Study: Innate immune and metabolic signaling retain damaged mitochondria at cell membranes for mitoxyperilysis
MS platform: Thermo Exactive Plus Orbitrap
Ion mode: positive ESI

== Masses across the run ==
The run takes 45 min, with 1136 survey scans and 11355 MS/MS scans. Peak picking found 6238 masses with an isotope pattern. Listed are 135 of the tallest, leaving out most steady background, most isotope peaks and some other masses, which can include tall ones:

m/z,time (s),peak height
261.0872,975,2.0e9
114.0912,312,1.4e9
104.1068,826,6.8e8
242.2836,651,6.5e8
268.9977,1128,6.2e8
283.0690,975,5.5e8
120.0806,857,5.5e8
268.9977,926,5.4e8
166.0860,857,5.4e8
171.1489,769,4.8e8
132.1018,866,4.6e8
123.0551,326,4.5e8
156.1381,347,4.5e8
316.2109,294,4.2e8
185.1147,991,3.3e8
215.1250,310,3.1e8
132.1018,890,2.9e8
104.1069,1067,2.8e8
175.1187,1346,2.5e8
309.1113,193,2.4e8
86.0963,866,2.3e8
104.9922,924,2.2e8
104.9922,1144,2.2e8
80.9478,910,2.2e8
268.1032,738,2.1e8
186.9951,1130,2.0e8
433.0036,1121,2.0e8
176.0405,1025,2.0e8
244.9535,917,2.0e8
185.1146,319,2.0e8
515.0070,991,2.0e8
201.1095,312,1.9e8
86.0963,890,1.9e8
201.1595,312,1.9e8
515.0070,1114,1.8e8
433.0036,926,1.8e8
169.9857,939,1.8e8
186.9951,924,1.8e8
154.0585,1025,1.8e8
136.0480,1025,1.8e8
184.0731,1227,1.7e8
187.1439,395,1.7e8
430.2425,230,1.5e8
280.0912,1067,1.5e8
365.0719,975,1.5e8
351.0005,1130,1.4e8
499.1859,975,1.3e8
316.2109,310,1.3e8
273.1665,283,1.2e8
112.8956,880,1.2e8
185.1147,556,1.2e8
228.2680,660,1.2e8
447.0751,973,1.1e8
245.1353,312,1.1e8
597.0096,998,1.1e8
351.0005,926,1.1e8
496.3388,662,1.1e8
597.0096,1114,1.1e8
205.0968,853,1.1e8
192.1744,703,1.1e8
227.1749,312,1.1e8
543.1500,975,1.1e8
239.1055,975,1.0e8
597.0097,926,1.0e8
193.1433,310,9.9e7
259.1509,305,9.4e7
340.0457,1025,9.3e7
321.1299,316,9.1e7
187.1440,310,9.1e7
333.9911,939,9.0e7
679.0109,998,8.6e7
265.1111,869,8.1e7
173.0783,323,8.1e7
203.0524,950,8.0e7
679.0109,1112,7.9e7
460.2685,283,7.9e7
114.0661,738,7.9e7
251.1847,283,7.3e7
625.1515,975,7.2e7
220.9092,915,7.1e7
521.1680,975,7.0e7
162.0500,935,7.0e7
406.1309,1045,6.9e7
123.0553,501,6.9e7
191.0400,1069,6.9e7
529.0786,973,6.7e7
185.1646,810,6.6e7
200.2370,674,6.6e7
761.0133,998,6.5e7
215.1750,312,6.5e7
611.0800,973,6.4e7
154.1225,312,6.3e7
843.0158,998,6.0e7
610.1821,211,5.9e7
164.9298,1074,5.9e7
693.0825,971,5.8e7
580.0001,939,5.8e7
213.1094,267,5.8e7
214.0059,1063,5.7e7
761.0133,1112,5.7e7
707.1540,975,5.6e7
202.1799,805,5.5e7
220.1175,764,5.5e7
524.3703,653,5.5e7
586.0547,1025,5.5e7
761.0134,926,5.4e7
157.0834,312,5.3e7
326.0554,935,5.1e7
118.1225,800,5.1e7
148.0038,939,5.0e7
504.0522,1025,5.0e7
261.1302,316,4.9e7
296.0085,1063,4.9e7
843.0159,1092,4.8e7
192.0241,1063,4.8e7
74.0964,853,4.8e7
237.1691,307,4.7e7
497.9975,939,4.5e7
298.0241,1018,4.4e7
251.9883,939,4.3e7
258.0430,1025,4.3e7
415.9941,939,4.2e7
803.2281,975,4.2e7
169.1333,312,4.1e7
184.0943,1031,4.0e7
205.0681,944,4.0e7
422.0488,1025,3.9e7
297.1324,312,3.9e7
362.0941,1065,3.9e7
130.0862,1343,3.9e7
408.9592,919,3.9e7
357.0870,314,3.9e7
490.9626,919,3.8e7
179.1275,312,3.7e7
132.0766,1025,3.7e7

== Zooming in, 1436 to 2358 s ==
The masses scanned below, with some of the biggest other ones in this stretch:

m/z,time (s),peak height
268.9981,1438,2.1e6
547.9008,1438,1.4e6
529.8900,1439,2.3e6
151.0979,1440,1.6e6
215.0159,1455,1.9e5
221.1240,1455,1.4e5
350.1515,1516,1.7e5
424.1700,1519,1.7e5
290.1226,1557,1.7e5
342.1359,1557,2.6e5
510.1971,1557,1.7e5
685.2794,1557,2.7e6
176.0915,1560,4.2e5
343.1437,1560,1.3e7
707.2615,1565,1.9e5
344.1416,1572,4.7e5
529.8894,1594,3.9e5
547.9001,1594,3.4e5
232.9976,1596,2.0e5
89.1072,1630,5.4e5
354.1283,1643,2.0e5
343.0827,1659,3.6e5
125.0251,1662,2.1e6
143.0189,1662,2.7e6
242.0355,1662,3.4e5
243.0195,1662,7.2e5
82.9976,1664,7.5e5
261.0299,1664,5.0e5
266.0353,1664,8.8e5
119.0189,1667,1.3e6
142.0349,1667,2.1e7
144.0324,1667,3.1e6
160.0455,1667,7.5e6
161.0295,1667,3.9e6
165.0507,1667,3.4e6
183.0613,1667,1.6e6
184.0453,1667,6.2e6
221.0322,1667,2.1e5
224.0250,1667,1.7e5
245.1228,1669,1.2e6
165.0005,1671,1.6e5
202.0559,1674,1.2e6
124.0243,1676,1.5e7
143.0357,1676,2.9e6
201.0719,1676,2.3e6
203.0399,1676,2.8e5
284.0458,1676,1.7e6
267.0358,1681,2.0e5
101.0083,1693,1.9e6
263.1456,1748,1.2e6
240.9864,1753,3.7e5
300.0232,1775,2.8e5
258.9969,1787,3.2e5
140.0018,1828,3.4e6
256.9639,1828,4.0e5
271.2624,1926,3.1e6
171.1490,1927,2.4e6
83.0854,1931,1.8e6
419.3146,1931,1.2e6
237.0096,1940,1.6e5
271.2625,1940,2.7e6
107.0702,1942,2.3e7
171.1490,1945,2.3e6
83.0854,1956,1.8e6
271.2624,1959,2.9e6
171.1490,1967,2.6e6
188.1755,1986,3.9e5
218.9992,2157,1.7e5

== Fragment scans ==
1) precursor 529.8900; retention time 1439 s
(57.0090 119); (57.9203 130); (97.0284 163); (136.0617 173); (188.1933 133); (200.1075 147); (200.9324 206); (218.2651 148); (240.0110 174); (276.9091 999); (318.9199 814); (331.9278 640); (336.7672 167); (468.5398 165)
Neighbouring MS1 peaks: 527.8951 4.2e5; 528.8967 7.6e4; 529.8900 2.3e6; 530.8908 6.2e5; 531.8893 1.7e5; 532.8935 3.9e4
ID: Likely inorganic or metal-containing ion.

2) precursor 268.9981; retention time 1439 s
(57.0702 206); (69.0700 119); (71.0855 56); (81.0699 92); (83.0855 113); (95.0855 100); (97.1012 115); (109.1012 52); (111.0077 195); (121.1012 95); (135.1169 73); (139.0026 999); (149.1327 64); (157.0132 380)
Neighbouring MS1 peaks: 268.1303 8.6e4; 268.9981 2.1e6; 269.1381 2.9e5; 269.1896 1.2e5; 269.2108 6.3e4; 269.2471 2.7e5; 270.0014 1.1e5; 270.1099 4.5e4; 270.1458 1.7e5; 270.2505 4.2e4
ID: Fragments with one fitting formula: 157.0132 C6H5O5+, 111.0077 C5H3O3+, 57.0702 C4H9+. No formula scored well. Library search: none.

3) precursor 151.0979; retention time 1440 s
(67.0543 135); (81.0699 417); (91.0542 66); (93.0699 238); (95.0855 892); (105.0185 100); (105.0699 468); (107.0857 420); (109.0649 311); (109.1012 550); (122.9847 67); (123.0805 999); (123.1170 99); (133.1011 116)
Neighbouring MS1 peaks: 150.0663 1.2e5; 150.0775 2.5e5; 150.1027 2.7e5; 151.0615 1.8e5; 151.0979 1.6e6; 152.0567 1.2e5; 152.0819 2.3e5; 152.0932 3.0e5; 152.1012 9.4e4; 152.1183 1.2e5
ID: Fragments with one fitting formula: 123.0805 C8H11O+, 109.1012 C8H13+, 109.0649 C7H9O+, 107.0857 C8H11+, 105.0699 C8H9+, 95.0855 C7H11+, 93.0699 C7H9+, 91.0542 C7H7+, 81.0699 C6H9+. No formula scored well. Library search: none.

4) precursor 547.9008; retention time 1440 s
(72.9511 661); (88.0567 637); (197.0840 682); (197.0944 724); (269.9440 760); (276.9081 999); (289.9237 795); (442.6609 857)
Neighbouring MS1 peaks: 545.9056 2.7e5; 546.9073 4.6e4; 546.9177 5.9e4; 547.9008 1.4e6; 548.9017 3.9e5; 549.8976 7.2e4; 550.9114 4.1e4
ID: Likely inorganic or metal-containing ion.

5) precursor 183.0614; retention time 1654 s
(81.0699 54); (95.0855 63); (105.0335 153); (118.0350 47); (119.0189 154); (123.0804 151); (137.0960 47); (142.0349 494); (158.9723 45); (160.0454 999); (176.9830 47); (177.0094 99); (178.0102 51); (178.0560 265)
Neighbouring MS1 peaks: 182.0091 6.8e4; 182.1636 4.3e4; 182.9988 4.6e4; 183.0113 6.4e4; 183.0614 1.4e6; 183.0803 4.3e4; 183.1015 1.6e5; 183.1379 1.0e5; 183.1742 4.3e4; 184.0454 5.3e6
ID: Probably not a sample metabolite as such: magnesium adduct ion, MgC6H11N2O3+.

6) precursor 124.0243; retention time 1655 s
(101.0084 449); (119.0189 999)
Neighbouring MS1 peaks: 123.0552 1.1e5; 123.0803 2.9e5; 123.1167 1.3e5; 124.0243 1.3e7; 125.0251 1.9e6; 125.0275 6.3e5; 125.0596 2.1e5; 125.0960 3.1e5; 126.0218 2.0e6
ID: Probably not a sample metabolite as such: magnesium adduct ion, MgC4H6NO2+.

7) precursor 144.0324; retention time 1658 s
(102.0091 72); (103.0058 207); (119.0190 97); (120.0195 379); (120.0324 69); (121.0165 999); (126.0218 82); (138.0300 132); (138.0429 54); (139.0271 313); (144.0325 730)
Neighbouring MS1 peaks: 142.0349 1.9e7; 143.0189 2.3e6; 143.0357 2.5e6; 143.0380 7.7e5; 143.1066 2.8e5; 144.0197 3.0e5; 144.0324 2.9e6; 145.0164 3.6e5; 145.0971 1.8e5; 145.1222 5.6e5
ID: Probably not a sample metabolite as such: calcium adduct ion, CaC4H10NO2+.

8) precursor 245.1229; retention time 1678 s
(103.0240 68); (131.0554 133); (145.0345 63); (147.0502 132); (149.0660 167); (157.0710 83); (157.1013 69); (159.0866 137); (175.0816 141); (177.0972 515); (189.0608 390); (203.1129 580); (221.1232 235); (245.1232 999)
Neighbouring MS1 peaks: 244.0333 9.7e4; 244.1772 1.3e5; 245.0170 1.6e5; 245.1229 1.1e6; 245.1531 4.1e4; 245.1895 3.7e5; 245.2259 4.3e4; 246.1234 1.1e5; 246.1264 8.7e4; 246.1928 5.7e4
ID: Precursor loses C2H2O to 203.1129, C4H8 to 189.0608. No formula scored well. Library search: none.

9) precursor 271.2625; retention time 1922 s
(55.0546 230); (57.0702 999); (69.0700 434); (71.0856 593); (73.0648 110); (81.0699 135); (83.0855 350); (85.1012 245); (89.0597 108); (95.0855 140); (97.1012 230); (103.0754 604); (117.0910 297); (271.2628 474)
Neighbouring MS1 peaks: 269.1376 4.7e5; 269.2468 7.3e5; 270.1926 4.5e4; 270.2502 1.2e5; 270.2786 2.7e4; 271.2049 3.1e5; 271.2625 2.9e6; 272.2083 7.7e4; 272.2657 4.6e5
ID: Ion formula C17H35O2+; adduct and structure open.
Assigned peaks: 271.2628 precursor | 117.0910 C6H13O2+ (C11H22 lost) | 103.0754 C5H11O2+ (C12H24 lost) | 97.1012 C7H13+ (C10H22O2 lost) | 95.0855 C7H11+ | 85.1012 C6H13+ (C11H22O2 lost) | 83.0855 C6H11+ (C11H24O2 lost) | 81.0699 C6H9+ | 73.0648 C4H9O+ (C13H26O lost) | 71.0856 C5H11+ | 69.0700 C5H9+ | 57.0702 C4H9+ | 55.0546 C4H7+

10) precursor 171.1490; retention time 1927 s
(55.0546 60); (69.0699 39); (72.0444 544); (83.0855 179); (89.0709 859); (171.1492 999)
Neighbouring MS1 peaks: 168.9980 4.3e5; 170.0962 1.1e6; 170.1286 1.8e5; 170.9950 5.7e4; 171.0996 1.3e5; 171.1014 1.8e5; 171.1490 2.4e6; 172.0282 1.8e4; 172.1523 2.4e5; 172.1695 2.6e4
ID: Likely formula C9H18N2O ([M+H]+, ion C9H19N2O+).
Assigned peaks: 171.1492 precursor | 89.0709 C3H9N2O+ (C6H10 lost) | 83.0855 C6H11+ (C3H8N2O lost) | 72.0444 C3H6NO+ (C6H13N lost) | 69.0699 C5H9+ (C4H10N2O lost) | 55.0546 C4H7+ (C5H12N2O lost)
Chance of each structure for C9H18N2O [M+H]+: 3-Cyclohexyl-1,1-dimethylurea, CN(C)C(=O)NC1CCCCC1: 28% | not listed: 72%

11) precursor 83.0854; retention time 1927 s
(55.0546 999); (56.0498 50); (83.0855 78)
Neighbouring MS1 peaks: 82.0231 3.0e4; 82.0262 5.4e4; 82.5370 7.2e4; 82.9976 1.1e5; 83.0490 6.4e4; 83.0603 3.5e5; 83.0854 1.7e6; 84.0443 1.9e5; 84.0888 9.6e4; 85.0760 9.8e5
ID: Ion formula C6H11+; adduct and structure open.
Assigned peaks: 83.0855 precursor | 55.0546 C4H7+ (C2H4 lost)

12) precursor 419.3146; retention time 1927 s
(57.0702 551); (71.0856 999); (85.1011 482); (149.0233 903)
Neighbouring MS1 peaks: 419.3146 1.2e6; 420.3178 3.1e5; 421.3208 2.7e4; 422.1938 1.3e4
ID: Formula only (level 4): ion C26H43O4+; adduct uncertain.
Assigned peaks: 149.0233 C8H5O3+ | 85.1011 C6H13+ | 71.0856 C5H11+ | 57.0702 C4H9+

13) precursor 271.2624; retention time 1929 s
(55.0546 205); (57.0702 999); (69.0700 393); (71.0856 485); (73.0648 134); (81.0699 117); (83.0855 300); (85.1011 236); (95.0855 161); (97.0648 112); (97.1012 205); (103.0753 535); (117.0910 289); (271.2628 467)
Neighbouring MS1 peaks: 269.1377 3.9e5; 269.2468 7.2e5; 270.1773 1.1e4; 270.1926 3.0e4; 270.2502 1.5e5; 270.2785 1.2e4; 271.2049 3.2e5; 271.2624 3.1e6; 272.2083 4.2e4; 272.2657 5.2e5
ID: Ion formula C17H35O2+; adduct and structure open.
Assigned peaks: 271.2628 precursor | 117.0910 C6H13O2+ (C11H22 lost) | 103.0753 C5H11O2+ (C12H24 lost) | 97.1012 C7H13+ (C10H22O2 lost) | 97.0648 C6H9O+ | 95.0855 C7H11+ | 85.1011 C6H13+ (C11H22O2 lost) | 83.0855 C6H11+ (C11H24O2 lost) | 81.0699 C6H9+ | 73.0648 C4H9O+ (C13H26O lost) | 71.0856 C5H11+ | 69.0700 C5H9+ | 57.0702 C4H9+ | 55.0546 C4H7+

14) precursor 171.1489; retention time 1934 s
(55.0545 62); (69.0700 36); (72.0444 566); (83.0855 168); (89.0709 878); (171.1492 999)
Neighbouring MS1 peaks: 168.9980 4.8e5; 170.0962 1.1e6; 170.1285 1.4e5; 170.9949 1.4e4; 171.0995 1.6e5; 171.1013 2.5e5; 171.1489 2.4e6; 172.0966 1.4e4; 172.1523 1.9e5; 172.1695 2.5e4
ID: Likely formula C9H18N2O ([M+H]+, ion C9H19N2O+).
Assigned peaks: 171.1492 precursor | 89.0709 C3H9N2O+ (C6H10 lost) | 83.0855 C6H11+ (C3H8N2O lost) | 72.0444 C3H6NO+ (C6H13N lost) | 69.0700 C5H9+ (C4H10N2O lost) | 55.0545 C4H7+ (C5H12N2O lost)
Chance of each structure for C9H18N2O [M+H]+: 3-Cyclohexyl-1,1-dimethylurea, CN(C)C(=O)NC1CCCCC1: 49% | not listed: 51%

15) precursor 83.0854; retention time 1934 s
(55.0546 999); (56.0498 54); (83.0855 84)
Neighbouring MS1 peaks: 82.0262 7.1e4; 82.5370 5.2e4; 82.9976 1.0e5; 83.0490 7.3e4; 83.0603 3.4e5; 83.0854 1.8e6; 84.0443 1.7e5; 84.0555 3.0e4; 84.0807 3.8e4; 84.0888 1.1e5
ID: Ion formula C6H11+; adduct and structure open. May be an in-source fragment.
Assigned peaks: 83.0855 precursor | 55.0546 C4H7+ (C2H4 lost)

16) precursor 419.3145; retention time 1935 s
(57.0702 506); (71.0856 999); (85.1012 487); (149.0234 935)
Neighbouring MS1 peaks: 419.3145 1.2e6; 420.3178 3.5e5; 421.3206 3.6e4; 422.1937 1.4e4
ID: Formula only (level 4): ion C26H43O4+; adduct uncertain.
Assigned peaks: 149.0234 C8H5O3+ | 85.1012 C6H13+ | 71.0856 C5H11+ | 57.0702 C4H9+

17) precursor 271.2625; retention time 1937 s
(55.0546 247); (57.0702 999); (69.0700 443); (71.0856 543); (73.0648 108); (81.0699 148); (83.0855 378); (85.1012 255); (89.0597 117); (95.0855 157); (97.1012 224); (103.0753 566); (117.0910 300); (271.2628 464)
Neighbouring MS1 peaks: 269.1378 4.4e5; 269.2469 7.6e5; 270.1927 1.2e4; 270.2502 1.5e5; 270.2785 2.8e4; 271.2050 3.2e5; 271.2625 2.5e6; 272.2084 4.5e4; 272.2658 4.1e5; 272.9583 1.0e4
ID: Ion formula C17H35O2+; adduct and structure open.
Assigned peaks: 271.2628 precursor | 117.0910 C6H13O2+ (C11H22 lost) | 103.0753 C5H11O2+ (C12H24 lost) | 97.1012 C7H13+ (C10H22O2 lost) | 95.0855 C7H11+ | 85.1012 C6H13+ (C11H22O2 lost) | 83.0855 C6H11+ (C11H24O2 lost) | 81.0699 C6H9+ | 73.0648 C4H9O+ (C13H26O lost) | 71.0856 C5H11+ | 69.0700 C5H9+ | 57.0702 C4H9+ | 55.0546 C4H7+

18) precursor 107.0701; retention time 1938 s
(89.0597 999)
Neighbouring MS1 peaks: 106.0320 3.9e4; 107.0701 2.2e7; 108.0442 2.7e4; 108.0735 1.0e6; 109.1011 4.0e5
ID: Ion formula C4H11O3+; adduct and structure open.
Assigned peaks: 89.0597 C4H9O2+ (H2O lost)
Chance of each structure for C4H10O3 [M+H]+: Diethylene glycol, OCCOCCO: 11% | 1,2,4-Butanetriol, OCCC(O)CO: 11% | 3-methoxypropane-1,2-diol, COCC(O)CO: 5% | not listed: 73%

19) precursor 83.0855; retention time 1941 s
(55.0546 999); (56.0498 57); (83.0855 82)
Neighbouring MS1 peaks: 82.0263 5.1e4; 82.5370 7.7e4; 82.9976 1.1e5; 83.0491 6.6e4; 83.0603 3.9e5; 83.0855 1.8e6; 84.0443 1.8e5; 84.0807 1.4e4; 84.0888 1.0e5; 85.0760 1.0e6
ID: Ion formula C6H11+; adduct and structure open.
Assigned peaks: 83.0855 precursor | 55.0546 C4H7+ (C2H4 lost)

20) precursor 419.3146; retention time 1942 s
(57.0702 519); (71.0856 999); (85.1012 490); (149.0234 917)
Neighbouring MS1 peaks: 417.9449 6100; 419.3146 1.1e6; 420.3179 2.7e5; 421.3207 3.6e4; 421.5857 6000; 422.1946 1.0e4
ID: Level 4: C26H43O4+.
Assigned peaks: 149.0234 C8H5O3+ | 85.1012 C6H13+ | 71.0856 C5H11+ | 57.0702 C4H9+

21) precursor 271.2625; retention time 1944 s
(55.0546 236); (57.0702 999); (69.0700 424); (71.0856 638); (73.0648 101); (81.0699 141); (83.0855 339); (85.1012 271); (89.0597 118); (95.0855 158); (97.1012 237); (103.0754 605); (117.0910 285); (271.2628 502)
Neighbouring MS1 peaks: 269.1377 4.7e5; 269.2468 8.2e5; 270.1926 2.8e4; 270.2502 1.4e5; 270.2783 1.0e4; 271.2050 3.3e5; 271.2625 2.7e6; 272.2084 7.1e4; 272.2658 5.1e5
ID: Ion formula C17H35O2+; adduct and structure open.
Assigned peaks: 271.2628 precursor | 117.0910 C6H13O2+ (C11H22 lost) | 103.0754 C5H11O2+ (C12H24 lost) | 97.1012 C7H13+ (C10H22O2 lost) | 95.0855 C7H11+ | 85.1012 C6H13+ (C11H22O2 lost) | 83.0855 C6H11+ (C11H24O2 lost) | 81.0699 C6H9+ | 73.0648 C4H9O+ (C13H26O lost) | 71.0856 C5H11+ | 69.0700 C5H9+ | 57.0702 C4H9+ | 55.0546 C4H7+

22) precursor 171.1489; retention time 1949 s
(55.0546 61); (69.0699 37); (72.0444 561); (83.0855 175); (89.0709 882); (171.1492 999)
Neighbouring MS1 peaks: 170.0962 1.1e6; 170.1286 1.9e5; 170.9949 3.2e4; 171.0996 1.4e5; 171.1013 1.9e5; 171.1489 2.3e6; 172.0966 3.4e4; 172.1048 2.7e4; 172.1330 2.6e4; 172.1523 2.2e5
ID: Likely formula C9H18N2O ([M+H]+, ion C9H19N2O+).
Assigned peaks: 171.1492 precursor | 89.0709 C3H9N2O+ (C6H10 lost) | 83.0855 C6H11+ (C3H8N2O lost) | 72.0444 C3H6NO+ (C6H13N lost) | 69.0699 C5H9+ (C4H10N2O lost) | 55.0546 C4H7+ (C5H12N2O lost)
Chance of each structure for C9H18N2O [M+H]+: 3-Cyclohexyl-1,1-dimethylurea, CN(C)C(=O)NC1CCCCC1: 49% | not listed: 51%

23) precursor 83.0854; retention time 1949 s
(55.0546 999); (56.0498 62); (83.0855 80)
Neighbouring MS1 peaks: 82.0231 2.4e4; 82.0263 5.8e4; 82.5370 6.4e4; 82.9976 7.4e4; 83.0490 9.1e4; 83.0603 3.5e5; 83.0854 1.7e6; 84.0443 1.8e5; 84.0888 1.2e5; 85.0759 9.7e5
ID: Ion formula C6H11+; adduct and structure open. May be an in-source fragment.
Assigned peaks: 83.0855 precursor | 55.0546 C4H7+ (C2H4 lost)

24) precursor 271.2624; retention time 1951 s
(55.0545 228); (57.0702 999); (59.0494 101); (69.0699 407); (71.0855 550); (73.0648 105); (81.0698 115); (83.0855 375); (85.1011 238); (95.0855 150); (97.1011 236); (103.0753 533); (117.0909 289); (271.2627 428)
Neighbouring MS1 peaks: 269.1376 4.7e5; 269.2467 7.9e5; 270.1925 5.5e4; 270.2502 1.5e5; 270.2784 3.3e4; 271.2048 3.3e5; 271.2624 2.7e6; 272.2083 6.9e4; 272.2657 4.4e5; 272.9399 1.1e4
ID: Ion formula C17H35O2+; adduct and structure open.
Assigned peaks: 271.2627 precursor | 117.0909 C6H13O2+ (C11H22 lost) | 103.0753 C5H11O2+ (C12H24 lost) | 97.1011 C7H13+ (C10H22O2 lost) | 95.0855 C7H11+ | 85.1011 C6H13+ (C11H22O2 lost) | 83.0855 C6H11+ (C11H24O2 lost) | 81.0698 C6H9+ | 73.0648 C4H9O+ (C13H26O lost) | 71.0855 C5H11+ | 69.0699 C5H9+ | 59.0494 C3H7O+ | 57.0702 C4H9+ | 55.0545 C4H7+

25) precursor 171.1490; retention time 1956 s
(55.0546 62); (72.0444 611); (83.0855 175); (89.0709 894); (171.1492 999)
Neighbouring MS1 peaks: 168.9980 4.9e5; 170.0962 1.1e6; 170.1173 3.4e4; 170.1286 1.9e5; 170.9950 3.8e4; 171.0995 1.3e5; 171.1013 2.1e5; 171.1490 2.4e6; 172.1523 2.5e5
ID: Likely formula C9H18N2O ([M+H]+, ion C9H19N2O+).
Assigned peaks: 171.1492 precursor | 89.0709 C3H9N2O+ (C6H10 lost) | 83.0855 C6H11+ (C3H8N2O lost) | 72.0444 C3H6NO+ (C6H13N lost) | 55.0546 C4H7+ (C5H12N2O lost)
Chance of each structure for C9H18N2O [M+H]+: 3-Cyclohexyl-1,1-dimethylurea, CN(C)C(=O)NC1CCCCC1: 28% | not listed: 72%

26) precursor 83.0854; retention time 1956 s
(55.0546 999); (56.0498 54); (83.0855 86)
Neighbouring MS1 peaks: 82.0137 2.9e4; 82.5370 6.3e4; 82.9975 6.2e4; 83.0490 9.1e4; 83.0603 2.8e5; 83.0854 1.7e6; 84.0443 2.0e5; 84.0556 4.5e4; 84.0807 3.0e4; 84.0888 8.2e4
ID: Ion formula C6H11+; adduct and structure open.
Assigned peaks: 83.0855 precursor | 55.0546 C4H7+ (C2H4 lost)

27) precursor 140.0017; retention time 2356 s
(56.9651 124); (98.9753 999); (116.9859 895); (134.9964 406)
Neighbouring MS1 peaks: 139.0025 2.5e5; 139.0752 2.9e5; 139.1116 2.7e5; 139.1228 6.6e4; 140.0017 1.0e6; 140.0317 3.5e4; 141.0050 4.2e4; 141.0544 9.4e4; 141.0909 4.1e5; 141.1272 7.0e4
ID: Likely inorganic or metal-containing ion.

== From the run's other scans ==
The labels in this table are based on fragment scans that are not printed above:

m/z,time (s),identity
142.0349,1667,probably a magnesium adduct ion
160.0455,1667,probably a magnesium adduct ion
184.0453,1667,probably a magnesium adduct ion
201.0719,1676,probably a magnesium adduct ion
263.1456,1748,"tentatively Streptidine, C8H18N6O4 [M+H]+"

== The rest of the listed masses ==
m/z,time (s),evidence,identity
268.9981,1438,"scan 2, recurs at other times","unassigned (perhaps background, or a peak's tail)"
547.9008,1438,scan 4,probably an inorganic or metal-containing ion
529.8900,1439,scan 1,probably an inorganic or metal-containing ion
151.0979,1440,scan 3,unassigned
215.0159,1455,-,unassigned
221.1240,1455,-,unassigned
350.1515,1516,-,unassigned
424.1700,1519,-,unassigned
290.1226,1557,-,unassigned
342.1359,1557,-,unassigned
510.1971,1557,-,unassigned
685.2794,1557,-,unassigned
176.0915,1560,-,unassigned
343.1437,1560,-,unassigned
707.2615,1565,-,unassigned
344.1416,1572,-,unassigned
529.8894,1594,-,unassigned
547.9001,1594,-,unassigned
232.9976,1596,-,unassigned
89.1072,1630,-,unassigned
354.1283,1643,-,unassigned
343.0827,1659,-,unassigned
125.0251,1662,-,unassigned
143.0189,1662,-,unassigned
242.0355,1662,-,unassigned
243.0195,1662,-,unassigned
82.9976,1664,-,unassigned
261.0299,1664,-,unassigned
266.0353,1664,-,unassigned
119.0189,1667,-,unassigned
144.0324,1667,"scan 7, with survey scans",probably an isotope peak of 142.0349
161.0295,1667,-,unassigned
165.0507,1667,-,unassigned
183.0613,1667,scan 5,probably a magnesium adduct ion
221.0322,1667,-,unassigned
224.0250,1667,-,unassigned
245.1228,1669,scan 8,unassigned
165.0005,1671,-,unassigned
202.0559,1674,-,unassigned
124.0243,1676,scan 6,probably a magnesium adduct ion
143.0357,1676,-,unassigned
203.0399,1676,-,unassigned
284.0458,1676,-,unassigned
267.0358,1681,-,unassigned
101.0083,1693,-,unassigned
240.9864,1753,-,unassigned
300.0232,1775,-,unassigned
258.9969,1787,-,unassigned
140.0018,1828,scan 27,probably an inorganic or metal-containing ion
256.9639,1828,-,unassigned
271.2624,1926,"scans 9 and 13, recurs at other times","C17H35O2+ (perhaps background, or a peak's tail)"
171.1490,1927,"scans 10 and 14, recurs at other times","probably C9H18N2O [M+H]+ (perhaps background, or a peak's tail)"
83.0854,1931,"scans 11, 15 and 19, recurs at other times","C6H11+ (perhaps background, or a peak's tail)"
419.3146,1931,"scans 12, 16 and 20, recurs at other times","C26H43O4+ (perhaps background, or a peak's tail)"
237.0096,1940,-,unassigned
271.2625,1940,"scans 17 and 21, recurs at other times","C17H35O2+ (perhaps background, or a peak's tail)"
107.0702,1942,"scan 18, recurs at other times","C4H11O3+ (perhaps background, or a peak's tail)"
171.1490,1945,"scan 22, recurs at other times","probably C9H18N2O [M+H]+ (perhaps background, or a peak's tail)"
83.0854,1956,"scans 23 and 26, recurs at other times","C6H11+ (perhaps background, or a peak's tail)"
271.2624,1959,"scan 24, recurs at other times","C17H35O2+ (perhaps background, or a peak's tail)"
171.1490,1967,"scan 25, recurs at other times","probably C9H18N2O [M+H]+ (perhaps background, or a peak's tail)"
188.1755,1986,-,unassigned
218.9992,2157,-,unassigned